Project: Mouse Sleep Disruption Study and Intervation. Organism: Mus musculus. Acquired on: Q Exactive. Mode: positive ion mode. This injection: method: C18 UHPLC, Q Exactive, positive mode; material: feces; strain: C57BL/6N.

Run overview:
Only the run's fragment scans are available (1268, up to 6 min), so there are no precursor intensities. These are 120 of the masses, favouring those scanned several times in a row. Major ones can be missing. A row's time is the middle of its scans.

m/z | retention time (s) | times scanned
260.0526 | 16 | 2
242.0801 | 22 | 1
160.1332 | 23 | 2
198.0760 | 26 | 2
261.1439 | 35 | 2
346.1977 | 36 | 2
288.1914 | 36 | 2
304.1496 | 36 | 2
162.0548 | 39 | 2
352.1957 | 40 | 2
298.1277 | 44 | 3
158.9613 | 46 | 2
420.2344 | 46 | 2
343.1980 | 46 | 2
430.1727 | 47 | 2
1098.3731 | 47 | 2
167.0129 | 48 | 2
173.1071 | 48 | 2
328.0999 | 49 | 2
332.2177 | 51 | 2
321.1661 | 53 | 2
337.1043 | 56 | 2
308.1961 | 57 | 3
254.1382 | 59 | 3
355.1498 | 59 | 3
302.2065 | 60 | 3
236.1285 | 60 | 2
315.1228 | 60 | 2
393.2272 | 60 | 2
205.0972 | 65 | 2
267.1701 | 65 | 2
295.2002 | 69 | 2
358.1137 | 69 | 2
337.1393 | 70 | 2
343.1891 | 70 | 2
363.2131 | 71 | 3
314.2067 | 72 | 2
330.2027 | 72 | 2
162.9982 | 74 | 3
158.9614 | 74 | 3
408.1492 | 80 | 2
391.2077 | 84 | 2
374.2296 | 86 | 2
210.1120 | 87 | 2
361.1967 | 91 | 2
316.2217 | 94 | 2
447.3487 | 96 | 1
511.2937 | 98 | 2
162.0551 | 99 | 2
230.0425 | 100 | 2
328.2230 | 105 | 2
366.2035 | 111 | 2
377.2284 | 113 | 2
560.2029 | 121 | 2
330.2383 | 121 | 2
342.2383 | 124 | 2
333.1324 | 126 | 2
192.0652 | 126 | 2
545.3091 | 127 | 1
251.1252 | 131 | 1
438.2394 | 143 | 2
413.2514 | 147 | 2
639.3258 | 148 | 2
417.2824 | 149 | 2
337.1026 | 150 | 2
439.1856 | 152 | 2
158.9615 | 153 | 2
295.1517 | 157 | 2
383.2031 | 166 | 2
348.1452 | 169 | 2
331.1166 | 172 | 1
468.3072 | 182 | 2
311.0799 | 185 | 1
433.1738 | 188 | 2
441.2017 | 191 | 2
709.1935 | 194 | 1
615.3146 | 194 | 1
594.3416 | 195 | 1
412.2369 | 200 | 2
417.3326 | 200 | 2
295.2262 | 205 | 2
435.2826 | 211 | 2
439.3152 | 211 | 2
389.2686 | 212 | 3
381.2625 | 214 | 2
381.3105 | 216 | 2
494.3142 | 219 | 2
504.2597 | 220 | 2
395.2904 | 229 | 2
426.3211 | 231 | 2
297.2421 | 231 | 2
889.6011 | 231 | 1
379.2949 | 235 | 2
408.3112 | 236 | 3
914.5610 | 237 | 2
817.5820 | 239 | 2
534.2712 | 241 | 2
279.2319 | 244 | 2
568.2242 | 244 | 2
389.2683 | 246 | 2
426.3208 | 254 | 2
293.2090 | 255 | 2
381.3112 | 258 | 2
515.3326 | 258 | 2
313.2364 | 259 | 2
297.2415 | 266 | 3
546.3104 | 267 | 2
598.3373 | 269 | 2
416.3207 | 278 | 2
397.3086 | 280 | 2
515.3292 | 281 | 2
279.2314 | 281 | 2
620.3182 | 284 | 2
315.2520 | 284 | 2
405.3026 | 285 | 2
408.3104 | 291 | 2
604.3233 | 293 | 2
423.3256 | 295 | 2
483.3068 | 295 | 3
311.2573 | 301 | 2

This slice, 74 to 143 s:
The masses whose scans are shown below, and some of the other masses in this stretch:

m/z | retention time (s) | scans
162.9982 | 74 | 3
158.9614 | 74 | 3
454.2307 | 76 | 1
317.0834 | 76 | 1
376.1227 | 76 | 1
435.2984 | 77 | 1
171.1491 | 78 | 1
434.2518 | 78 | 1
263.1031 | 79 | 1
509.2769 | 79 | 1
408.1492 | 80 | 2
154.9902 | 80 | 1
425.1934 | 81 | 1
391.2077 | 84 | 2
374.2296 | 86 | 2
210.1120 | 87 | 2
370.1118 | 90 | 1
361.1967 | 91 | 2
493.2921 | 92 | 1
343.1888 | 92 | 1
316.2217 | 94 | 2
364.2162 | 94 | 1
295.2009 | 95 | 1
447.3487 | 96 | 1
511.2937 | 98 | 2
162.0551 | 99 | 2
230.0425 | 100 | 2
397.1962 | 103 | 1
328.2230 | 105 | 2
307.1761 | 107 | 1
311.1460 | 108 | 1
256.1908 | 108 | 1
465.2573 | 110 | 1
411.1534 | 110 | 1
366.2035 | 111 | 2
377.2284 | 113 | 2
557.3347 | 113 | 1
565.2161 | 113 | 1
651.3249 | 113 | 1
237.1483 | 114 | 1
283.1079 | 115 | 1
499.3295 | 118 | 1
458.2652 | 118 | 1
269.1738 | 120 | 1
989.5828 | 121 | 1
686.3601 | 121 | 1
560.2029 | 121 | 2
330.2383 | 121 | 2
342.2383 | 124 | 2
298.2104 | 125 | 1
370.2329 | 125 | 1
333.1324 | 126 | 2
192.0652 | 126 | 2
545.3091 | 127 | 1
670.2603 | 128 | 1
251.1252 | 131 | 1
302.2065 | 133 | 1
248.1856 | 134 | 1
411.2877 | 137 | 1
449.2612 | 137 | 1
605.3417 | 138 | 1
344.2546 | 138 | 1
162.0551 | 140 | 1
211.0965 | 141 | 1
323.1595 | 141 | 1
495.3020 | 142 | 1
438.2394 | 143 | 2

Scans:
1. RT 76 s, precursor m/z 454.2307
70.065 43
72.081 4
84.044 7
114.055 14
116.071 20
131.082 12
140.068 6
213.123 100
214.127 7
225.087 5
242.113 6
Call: Ion formula C20H32N5O7+; adduct and structure open. (p = 0.98).
Fragment ions:
70.065 = C4H8N+
72.081 = C4H10N+
84.044 = C4H6NO+
114.055 = C5H8NO2+
116.071 = C5H10NO2+
131.082 = C5H11N2O2+
213.123 = C10H17N2O3+
225.087 = C10H13N2O4+
242.113 = C10H16N3O4+

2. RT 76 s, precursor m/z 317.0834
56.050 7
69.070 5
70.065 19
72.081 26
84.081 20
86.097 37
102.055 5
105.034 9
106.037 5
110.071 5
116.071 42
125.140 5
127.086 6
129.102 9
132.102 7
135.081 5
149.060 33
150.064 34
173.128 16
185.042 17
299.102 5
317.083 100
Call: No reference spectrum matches. Formula candidates: C9H13N6O7+, score 0.31. Neutral losses: C5H8O4 to 185.042. Small ions: 135.081 C9H11O+, 116.071 C5H10NO2+, 110.071 C5H8N3+, 102.055 C4H8NO2+, 86.097 C5H12N+, 84.081 C5H10N+, 72.081 C4H10N+, 70.065 C4H8N+, 69.070 C5H9+, 56.050 C3H6N+.

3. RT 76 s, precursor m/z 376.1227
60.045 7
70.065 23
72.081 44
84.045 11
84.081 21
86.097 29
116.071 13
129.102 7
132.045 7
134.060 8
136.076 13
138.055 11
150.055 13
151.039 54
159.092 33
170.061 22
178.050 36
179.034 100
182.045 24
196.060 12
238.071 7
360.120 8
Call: Ion C15H22NO10+, likely [M+H]+ of C15H21NO10; structure open. (p = 0.94).
Fragment ions:
60.045 = C2H6NO+
70.065 = C4H8N+
72.081 = C4H10N+
84.045 = C4H6NO+
84.081 = C5H10N+
86.097 = C5H12N+
116.071 = C5H10NO2+
132.045 = C8H6NO+
134.060 = C8H8NO+
136.076 = C8H10NO+
138.055 = C7H8NO2+
150.055 = C8H8NO2+
151.039 = C8H7O3+
170.061 = C11H8NO+
178.050 = C9H8NO3+
179.034 = C9H7O4+
182.045 = C8H8NO4+
196.060 = C9H10NO4+
238.071 = C11H12NO5+

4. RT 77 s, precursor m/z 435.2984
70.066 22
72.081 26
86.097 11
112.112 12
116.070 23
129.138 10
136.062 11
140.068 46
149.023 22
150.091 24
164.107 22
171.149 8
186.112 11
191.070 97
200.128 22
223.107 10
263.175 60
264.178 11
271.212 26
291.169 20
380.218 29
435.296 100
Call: Ion formula probably C23H39N4O4+. A better scan would help confirm this. (p = 0.53).
Fragment ions:
70.066 = C4H8N+
72.081 = C4H10N+
86.097 = C5H12N+
112.112 = C7H14N+
116.070 = C5H10NO2+
129.138 = C7H17N2+
140.068 = C5H8N4O+•
149.023 = C8H5O3+
150.091 = C9H12NO+
164.107 = C10H14NO+
171.149 = C9H19N2O+
186.112 = C9H16NO3+
191.070 = C11H11O3+
200.128 = C10H18NO3+
223.107 = C11H15N2O3+
263.175 = C15H23N2O2+
271.212 = C13H27N4O2+
291.169 = C16H23N2O3+
435.296 = C23H39N4O4+ precursor

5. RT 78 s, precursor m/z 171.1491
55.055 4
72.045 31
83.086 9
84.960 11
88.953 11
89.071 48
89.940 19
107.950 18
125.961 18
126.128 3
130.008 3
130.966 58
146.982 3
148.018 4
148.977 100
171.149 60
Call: Ion formula probably C9H19N2O+. Much of the strong signal is not assigned to this ion.

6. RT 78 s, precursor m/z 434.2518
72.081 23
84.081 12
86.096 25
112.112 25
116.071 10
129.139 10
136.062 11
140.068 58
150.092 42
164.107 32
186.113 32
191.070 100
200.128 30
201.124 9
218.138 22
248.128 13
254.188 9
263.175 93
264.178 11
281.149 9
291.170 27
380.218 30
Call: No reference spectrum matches. No formula scored well. Small ions: 150.092 C9H12NO+, 129.139 C7H17N2+, 116.071 C5H10NO2+, 112.112 C7H14N+, 86.096 C5H12N+, 84.081 C5H10N+, 72.081 C4H10N+.

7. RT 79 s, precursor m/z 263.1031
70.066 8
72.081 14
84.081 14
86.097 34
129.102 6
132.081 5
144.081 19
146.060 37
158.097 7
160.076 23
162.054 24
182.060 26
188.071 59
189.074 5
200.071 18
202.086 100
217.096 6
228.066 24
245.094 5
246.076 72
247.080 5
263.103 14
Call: Ion C13H15N2O4+, likely [M+H]+ of C13H14N2O4; structure open. (p = 0.83).
Structure candidates for C13H14N2O4 [M+H]+, most likely first:
2-(1H-indol-3-ylmethylamino)butanedioic acid, O=C(O)CC(NCc1c[nH]c2ccccc12)C(=O)O (0.10)
not listed (0.90)
Fragment ions:
70.066 = C4H8N+
72.081 = C4H10N+
84.081 = C5H10N+
132.081 = C9H10N+
144.081 = C10H10N+
146.060 = C9H8NO+
158.097 = C11H12N+
160.076 = C10H10NO+
162.054 = C9H8NO2+
182.060 = C12H8NO+
188.071 = C11H10NO2+ (loss of C2H5NO2)
200.071 = C12H10NO2+ (loss of CH5NO2)
202.086 = C12H12NO2+ (loss of CH3NO2)
217.096 = C12H13N2O2+ (loss of CH2O2)
228.066 = C13H10NO3+ (loss of H2O + NH3)
246.076 = C13H12NO4+ (loss of NH3)
263.103 = C13H15N2O4+ precursor

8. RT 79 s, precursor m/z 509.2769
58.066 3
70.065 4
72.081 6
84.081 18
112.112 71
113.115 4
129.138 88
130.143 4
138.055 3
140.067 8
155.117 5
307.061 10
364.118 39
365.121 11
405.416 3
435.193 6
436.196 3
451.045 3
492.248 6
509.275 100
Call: Ion C28H37N4O5+, likely [M+H]+ of C28H36N4O5; structure open. (p = 0.96).
Fragment ions:
70.065 = C4H8N+
72.081 = C4H10N+
84.081 = C5H10N+
112.112 = C7H14N+
129.138 = C7H17N2+
155.117 = C8H15N2O+
307.061 = C18H11O5+
364.118 = C21H18NO5+
435.193 = C25H27N2O5+ (loss of C3H10N2)
492.248 = C28H34N3O5+ (loss of NH3)
509.275 = C28H37N4O5+ precursor

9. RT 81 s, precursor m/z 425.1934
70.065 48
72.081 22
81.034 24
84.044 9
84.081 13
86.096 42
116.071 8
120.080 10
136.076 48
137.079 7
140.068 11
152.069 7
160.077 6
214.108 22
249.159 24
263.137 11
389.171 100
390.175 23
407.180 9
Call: Ion C20H29N2O8+, likely [M+H]+ of C20H28N2O8; structure open. (p = 0.94). Likely class: Carboxylic acids and derivatives.
Structure candidates for C20H28N2O8 [M+H]+, most likely first:
O=C(O)C(Cc1ccccc1)NC(=O)C1CCCN1CC(=O)C(O)C(O)C(O)CO (in silico) (0.12)
O=C(O)C(Cc1ccccc1)NC(=O)C1CCCN1CC1(O)OC(CO)C(O)C1O (in silico) (0.07)
not listed (0.81)
Fragment ions:
70.065 = C4H8N+
72.081 = C4H10N+
81.034 = C5H5O+
84.044 = C4H6NO+
84.081 = C5H10N+
86.096 = C5H12N+
116.071 = C5H10NO2+
120.080 = C8H10N+
136.076 = C8H10NO+
214.108 = C10H16NO4+
249.159 = C14H21N2O2+
263.137 = C14H19N2O3+
389.171 = C20H25N2O6+ (loss of 2 H2O)
407.180 = C20H27N2O7+ (loss of H2O)

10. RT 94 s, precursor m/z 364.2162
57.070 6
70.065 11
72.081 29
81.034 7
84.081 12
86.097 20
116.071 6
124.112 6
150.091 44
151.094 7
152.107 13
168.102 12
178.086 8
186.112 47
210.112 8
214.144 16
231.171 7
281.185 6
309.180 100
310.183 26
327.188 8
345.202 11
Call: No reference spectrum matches. No formula scored well. Small ions: 124.112 C8H14N+, 116.071 C5H10NO2+, 86.097 C5H12N+, 84.081 C5H10N+, 72.081 C4H10N+, 70.065 C4H8N+, 57.070 C4H9+.

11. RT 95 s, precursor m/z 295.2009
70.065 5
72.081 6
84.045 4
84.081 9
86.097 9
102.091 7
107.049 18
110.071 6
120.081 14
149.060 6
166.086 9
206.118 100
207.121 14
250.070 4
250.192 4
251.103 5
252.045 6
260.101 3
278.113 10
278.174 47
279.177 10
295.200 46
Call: Ion formula C16H27N2O3+; adduct and structure open. (p = 0.99).
Fragment ions:
70.065 = C4H8N+
72.081 = C4H10N+
84.081 = C5H10N+
86.097 = C5H12N+
102.091 = C5H12NO+
107.049 = C7H7O+
120.081 = C8H10N+
149.060 = C9H9O2+
166.086 = C9H12NO2+
206.118 = C12H16NO2+ (loss of C4H11NO)
278.174 = C16H24NO3+ (loss of NH3)
295.200 = C16H27N2O3+ precursor

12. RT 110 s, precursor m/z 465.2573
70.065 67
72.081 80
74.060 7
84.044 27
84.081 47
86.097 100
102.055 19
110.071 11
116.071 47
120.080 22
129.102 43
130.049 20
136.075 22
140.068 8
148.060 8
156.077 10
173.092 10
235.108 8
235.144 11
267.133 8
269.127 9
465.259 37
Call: Ion formula probably C19H37N4O9+. Another ion of the same compound would help confirm this. (p = 0.72).
Fragment ions:
70.065 = C4H8N+
72.081 = C4H10N+
74.060 = C3H8NO+
84.044 = C4H6NO+
84.081 = C5H10N+
86.097 = C5H12N+
102.055 = C4H8NO2+
110.071 = C5H8N3+
116.071 = C5H10NO2+
120.080 = C8H10N+
129.102 = C6H13N2O+
130.049 = C5H8NO3+
136.075 = C8H10NO+
148.060 = C5H10NO4+
156.077 = C6H10N3O2+
173.092 = C7H13N2O3+
235.108 = C12H15N2O3+
235.144 = C13H19N2O2+
465.259 = C19H37N4O9+ precursor

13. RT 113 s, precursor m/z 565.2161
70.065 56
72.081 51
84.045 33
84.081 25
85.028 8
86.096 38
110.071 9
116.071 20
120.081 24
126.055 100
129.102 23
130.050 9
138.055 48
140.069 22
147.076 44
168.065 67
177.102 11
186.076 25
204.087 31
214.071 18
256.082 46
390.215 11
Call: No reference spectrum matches. No formula scored well. Small ions: 147.076 C5H11N2O3+, 130.050 C5H8NO3+, 120.081 C8H10N+, 116.071 C5H10NO2+, 86.096 C5H12N+, 85.028 C4H5O2+, 84.081 C5H10N+, 84.045 C4H6NO+, 72.081 C4H10N+, 70.065 C4H8N+.

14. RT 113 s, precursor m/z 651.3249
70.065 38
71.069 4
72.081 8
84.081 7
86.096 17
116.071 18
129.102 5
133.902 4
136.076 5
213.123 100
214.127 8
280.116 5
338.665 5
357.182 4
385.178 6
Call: Ion C31H47N4O11+, likely [M+H]+ of C31H46N4O11; structure open. (p = 0.97).
Fragment ions:
70.065 = C4H8N+
72.081 = C4H10N+
84.081 = C5H10N+
86.096 = C5H12N+
116.071 = C5H10NO2+
129.102 = C6H13N2O+
136.076 = C8H10NO+
213.123 = C10H17N2O3+
357.182 = C20H25N2O4+
385.178 = C21H25N2O5+

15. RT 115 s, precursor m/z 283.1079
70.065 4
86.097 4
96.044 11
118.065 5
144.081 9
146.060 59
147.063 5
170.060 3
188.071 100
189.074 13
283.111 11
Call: Ion formula C16H15N2O3+; adduct and structure open. (p = 0.94).
Structure candidates for C16H15N2O3 [M]+, most likely first:
O=C(O)C(Cc1c[nH]c2ccccc12)[n+]1cccc(O)c1 (in silico) (0.23)
not listed (0.77)
Fragment ions:
70.065 = C4H8N+
96.044 = C5H6NO+
118.065 = C8H8N+
144.081 = C10H10N+
146.060 = C9H8NO+
188.071 = C11H10NO2+ (loss of C5H5NO)
283.111 = C16H15N2O3+ precursor

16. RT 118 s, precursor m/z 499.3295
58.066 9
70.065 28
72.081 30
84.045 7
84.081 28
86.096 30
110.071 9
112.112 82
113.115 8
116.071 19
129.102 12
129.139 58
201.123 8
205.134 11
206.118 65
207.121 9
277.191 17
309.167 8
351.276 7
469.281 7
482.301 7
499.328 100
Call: Ion C28H43N4O4+, likely [M+H]+ of C28H42N4O4; structure open. (p = 0.97).
Structure candidates for C28H42N4O4 [M+H]+, most likely first:
O=C(CCc1ccccc1O)NCCCNCCCCNCCCNC(=O)CCc1ccccc1O (0.21)
NCCCNCCCCN(CCCNC(=O)CCc1ccc(O)cc1)C(=O)CCc1ccc(O)cc1 (in silico) (0.03)
not listed (0.76)
Fragment ions:
58.066 = C3H8N+
70.065 = C4H8N+
72.081 = C4H10N+
84.045 = C4H6NO+
84.081 = C5H10N+
86.096 = C5H12N+
110.071 = C5H8N3+
112.112 = C7H14N+
116.071 = C5H10NO2+
129.102 = C6H13N2O+
129.139 = C7H17N2+
201.123 = C9H17N2O3+
205.134 = C12H17N2O+
206.118 = C12H16NO2+
277.191 = C16H25N2O2+
351.276 = C19H35N4O2+
469.281 = C26H37N4O4+ (loss of C2H6)
482.301 = C28H40N3O4+ (loss of NH3)
499.328 = C28H43N4O4+ precursor

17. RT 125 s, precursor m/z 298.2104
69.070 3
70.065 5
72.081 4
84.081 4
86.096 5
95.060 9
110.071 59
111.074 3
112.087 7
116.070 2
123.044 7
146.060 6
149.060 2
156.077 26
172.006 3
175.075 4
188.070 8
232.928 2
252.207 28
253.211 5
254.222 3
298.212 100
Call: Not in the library, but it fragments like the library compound (CCCCCCCCC(=O)NC(Cc1c[nH]cn1)C(=O)O) offset by +2.0157 = +H2. So [M+H]+ of C15H27N3O3. The scaffold is a hypothesis.
Fragment ions:
70.065 = C4H8N+
72.081 = C4H10N+
84.081 = C5H10N+
86.096 = C5H12N+
95.060 = C5H7N2+
110.071 = C5H8N3+
112.087 = C5H10N3+
116.070 = C5H10NO2+
156.077 = C6H10N3O2+
252.207 = C14H26N3O+ (loss of CH2O2)
254.222 = C14H28N3O+ (loss of CO2)
298.212 = C15H28N3O3+ precursor

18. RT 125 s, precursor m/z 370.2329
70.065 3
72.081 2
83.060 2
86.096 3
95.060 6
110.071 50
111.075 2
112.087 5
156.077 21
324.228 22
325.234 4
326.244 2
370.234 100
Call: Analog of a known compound (CCCCCCCCCCCC(=O)NC(Cc1c[nH]cn1)C(=O)O); mass difference +31.9898, +O2. Ion C18H32N3O5+, neutral C18H31N3O5. Likely change: two more oxygens. The link is tentative.
Fragment ions:
83.060 = C4H7N2+
95.060 = C5H7N2+
110.071 = C5H8N3+
112.087 = C5H10N3+
156.077 = C6H10N3O2+
324.228 = C17H30N3O3+ (loss of CH2O2)
370.234 = C18H32N3O5+ precursor

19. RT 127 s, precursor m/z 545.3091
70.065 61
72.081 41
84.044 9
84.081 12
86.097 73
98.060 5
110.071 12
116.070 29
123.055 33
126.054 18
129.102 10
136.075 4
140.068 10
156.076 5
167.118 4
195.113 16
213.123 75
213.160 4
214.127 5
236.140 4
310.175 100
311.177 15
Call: Ion formula probably C27H41N6O6+. (p = 0.64).
Fragment ions:
70.065 = C4H8N+
72.081 = C4H10N+
84.044 = C4H6NO+
84.081 = C5H10N+
86.097 = C5H12N+
98.060 = C5H8NO+
110.071 = C5H8N3+
116.070 = C5H10NO2+
123.055 = C6H7N2O+
126.054 = C6H8NO2+
129.102 = C6H13N2O+
136.075 = C8H10NO+
156.076 = C6H10N3O2+
167.118 = C9H15N2O+
195.113 = C10H15N2O2+
213.123 = C10H17N2O3+
213.160 = C11H21N2O2+
236.140 = C12H18N3O2+
310.175 = C15H24N3O4+

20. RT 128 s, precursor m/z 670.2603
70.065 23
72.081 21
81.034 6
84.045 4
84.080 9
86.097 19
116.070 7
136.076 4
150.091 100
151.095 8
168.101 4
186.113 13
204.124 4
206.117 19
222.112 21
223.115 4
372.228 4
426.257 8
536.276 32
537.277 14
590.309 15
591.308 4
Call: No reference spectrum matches. No formula scored well. Small ions: 116.070 C5H10NO2+, 86.097 C5H12N+, 84.080 C5H10N+, 72.081 C4H10N+, 70.065 C4H8N+.

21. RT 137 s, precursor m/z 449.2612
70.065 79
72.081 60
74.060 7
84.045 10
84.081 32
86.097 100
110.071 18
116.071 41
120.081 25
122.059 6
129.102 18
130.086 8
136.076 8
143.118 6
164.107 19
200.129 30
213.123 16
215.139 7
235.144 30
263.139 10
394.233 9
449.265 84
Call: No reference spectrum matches. No formula scored well. Small ions: 120.081 C8H10N+, 116.071 C5H10NO2+, 86.097 C5H12N+, 84.081 C5H10N+, 84.045 C4H6NO+, 74.060 C3H8NO+, 72.081 C4H10N+, 70.065 C4H8N+.

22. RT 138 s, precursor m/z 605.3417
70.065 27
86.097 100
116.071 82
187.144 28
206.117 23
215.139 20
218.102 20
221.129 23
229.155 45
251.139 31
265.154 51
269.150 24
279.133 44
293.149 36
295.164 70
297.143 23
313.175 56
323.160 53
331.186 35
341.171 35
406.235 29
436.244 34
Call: Ion C27H49N4O11+, likely [M+H]+ of C27H48N4O11; structure open. (p = 0.92).
Fragment ions:
70.065 = C4H8N+
86.097 = C5H12N+
116.071 = C5H10NO2+
187.144 = C9H19N2O2+
206.117 = C12H16NO2+
215.139 = C10H19N2O3+
218.102 = C9H16NO5+
221.129 = C12H17N2O2+
229.155 = C11H21N2O3+
251.139 = C13H19N2O3+
265.154 = C14H21N2O3+
269.150 = C13H21N2O4+
279.133 = C14H19N2O4+
293.149 = C15H21N2O4+
295.164 = C15H23N2O4+
297.143 = C14H21N2O5+
313.175 = C15H25N2O5+
323.160 = C16H23N2O5+
331.186 = C15H27N2O6+
341.171 = C16H25N2O6+
406.235 = C23H34O6+•

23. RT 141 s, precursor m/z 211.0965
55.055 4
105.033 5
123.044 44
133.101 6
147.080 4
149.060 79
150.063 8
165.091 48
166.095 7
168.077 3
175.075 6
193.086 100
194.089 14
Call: Ion C11H15O4+, likely [M+H]+ of C11H14O4; structure open. (p = 0.99).
Structure candidates for C11H14O4 [M+H]+, most likely first:
O=C(O)CCCCc1cc(O)cc(O)c1 (0.42)
5-34DiHydroxyPhenylValeric acid, O=C(O)CCCCc1ccc(O)c(O)c1 (0.08)
not listed (0.50)
Fragment ions:
105.033 = C7H5O+
123.044 = C7H7O2+ (loss of C4H8O2)
133.101 = C10H13+ (loss of CH2O4)
149.060 = C9H9O2+ (loss of C2H6O2)
165.091 = C10H13O2+ (loss of CH2O2)
175.075 = C11H11O2+ (loss of 2 H2O)
193.086 = C11H13O3+ (loss of H2O)

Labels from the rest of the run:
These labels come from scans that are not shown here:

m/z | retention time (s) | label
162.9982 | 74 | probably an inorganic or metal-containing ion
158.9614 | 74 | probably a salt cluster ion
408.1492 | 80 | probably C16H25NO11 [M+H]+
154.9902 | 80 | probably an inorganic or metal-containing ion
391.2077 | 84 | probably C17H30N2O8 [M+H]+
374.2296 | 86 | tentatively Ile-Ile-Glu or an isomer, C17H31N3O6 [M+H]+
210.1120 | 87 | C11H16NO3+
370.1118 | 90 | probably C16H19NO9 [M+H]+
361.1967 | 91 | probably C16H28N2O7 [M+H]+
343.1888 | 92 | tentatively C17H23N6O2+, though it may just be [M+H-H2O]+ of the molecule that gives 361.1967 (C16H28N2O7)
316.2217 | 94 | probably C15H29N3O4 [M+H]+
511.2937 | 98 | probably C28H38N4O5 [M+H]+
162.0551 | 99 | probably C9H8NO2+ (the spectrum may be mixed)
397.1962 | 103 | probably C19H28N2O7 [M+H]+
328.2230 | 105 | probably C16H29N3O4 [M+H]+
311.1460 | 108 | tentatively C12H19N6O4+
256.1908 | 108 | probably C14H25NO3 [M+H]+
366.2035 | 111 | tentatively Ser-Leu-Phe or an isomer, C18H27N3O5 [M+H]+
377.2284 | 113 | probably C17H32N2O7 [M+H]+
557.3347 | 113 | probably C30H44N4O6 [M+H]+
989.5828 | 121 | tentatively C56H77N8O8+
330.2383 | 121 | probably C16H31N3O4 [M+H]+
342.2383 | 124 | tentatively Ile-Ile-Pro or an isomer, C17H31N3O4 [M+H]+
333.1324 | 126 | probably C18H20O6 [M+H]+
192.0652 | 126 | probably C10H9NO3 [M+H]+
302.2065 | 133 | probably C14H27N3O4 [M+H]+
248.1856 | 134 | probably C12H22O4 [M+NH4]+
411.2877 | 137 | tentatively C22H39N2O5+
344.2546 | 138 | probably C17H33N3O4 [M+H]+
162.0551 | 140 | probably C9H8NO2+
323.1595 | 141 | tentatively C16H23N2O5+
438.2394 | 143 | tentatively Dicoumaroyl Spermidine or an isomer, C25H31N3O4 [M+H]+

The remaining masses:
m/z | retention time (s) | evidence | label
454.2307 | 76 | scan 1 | C20H32N5O7+
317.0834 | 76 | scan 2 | unassigned
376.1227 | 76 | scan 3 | probably C15H21NO10 [M+H]+
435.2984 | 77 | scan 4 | tentatively C23H39N4O4+
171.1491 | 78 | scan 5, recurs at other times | tentatively C9H19N2O+ (the spectrum may be mixed) (perhaps background, or a peak's tail)
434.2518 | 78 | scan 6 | unassigned
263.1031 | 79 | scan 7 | probably C13H14N2O4 [M+H]+
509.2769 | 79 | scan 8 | probably C28H36N4O5 [M+H]+
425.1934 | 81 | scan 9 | probably C20H28N2O8 [M+H]+
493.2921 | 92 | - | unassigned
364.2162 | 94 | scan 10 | unassigned
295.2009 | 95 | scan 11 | C16H27N2O3+
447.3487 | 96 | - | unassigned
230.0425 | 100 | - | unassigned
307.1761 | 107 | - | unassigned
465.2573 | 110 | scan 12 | tentatively C19H37N4O9+
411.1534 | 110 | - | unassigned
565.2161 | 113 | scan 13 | unassigned
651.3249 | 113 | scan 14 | probably C31H46N4O11 [M+H]+
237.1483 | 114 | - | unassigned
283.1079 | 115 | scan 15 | C16H15N2O3+
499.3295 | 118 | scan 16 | probably C28H42N4O4 [M+H]+
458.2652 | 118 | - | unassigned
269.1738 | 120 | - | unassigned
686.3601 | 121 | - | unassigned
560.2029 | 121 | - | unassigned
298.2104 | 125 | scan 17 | probably C15H27N3O3 [M+H]+
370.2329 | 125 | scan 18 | C18H32N3O5+
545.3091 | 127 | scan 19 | tentatively C27H41N6O6+
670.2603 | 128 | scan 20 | unassigned
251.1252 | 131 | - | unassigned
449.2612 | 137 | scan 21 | unassigned
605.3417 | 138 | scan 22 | probably C27H48N4O11 [M+H]+
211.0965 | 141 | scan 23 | probably C11H14O4 [M+H]+
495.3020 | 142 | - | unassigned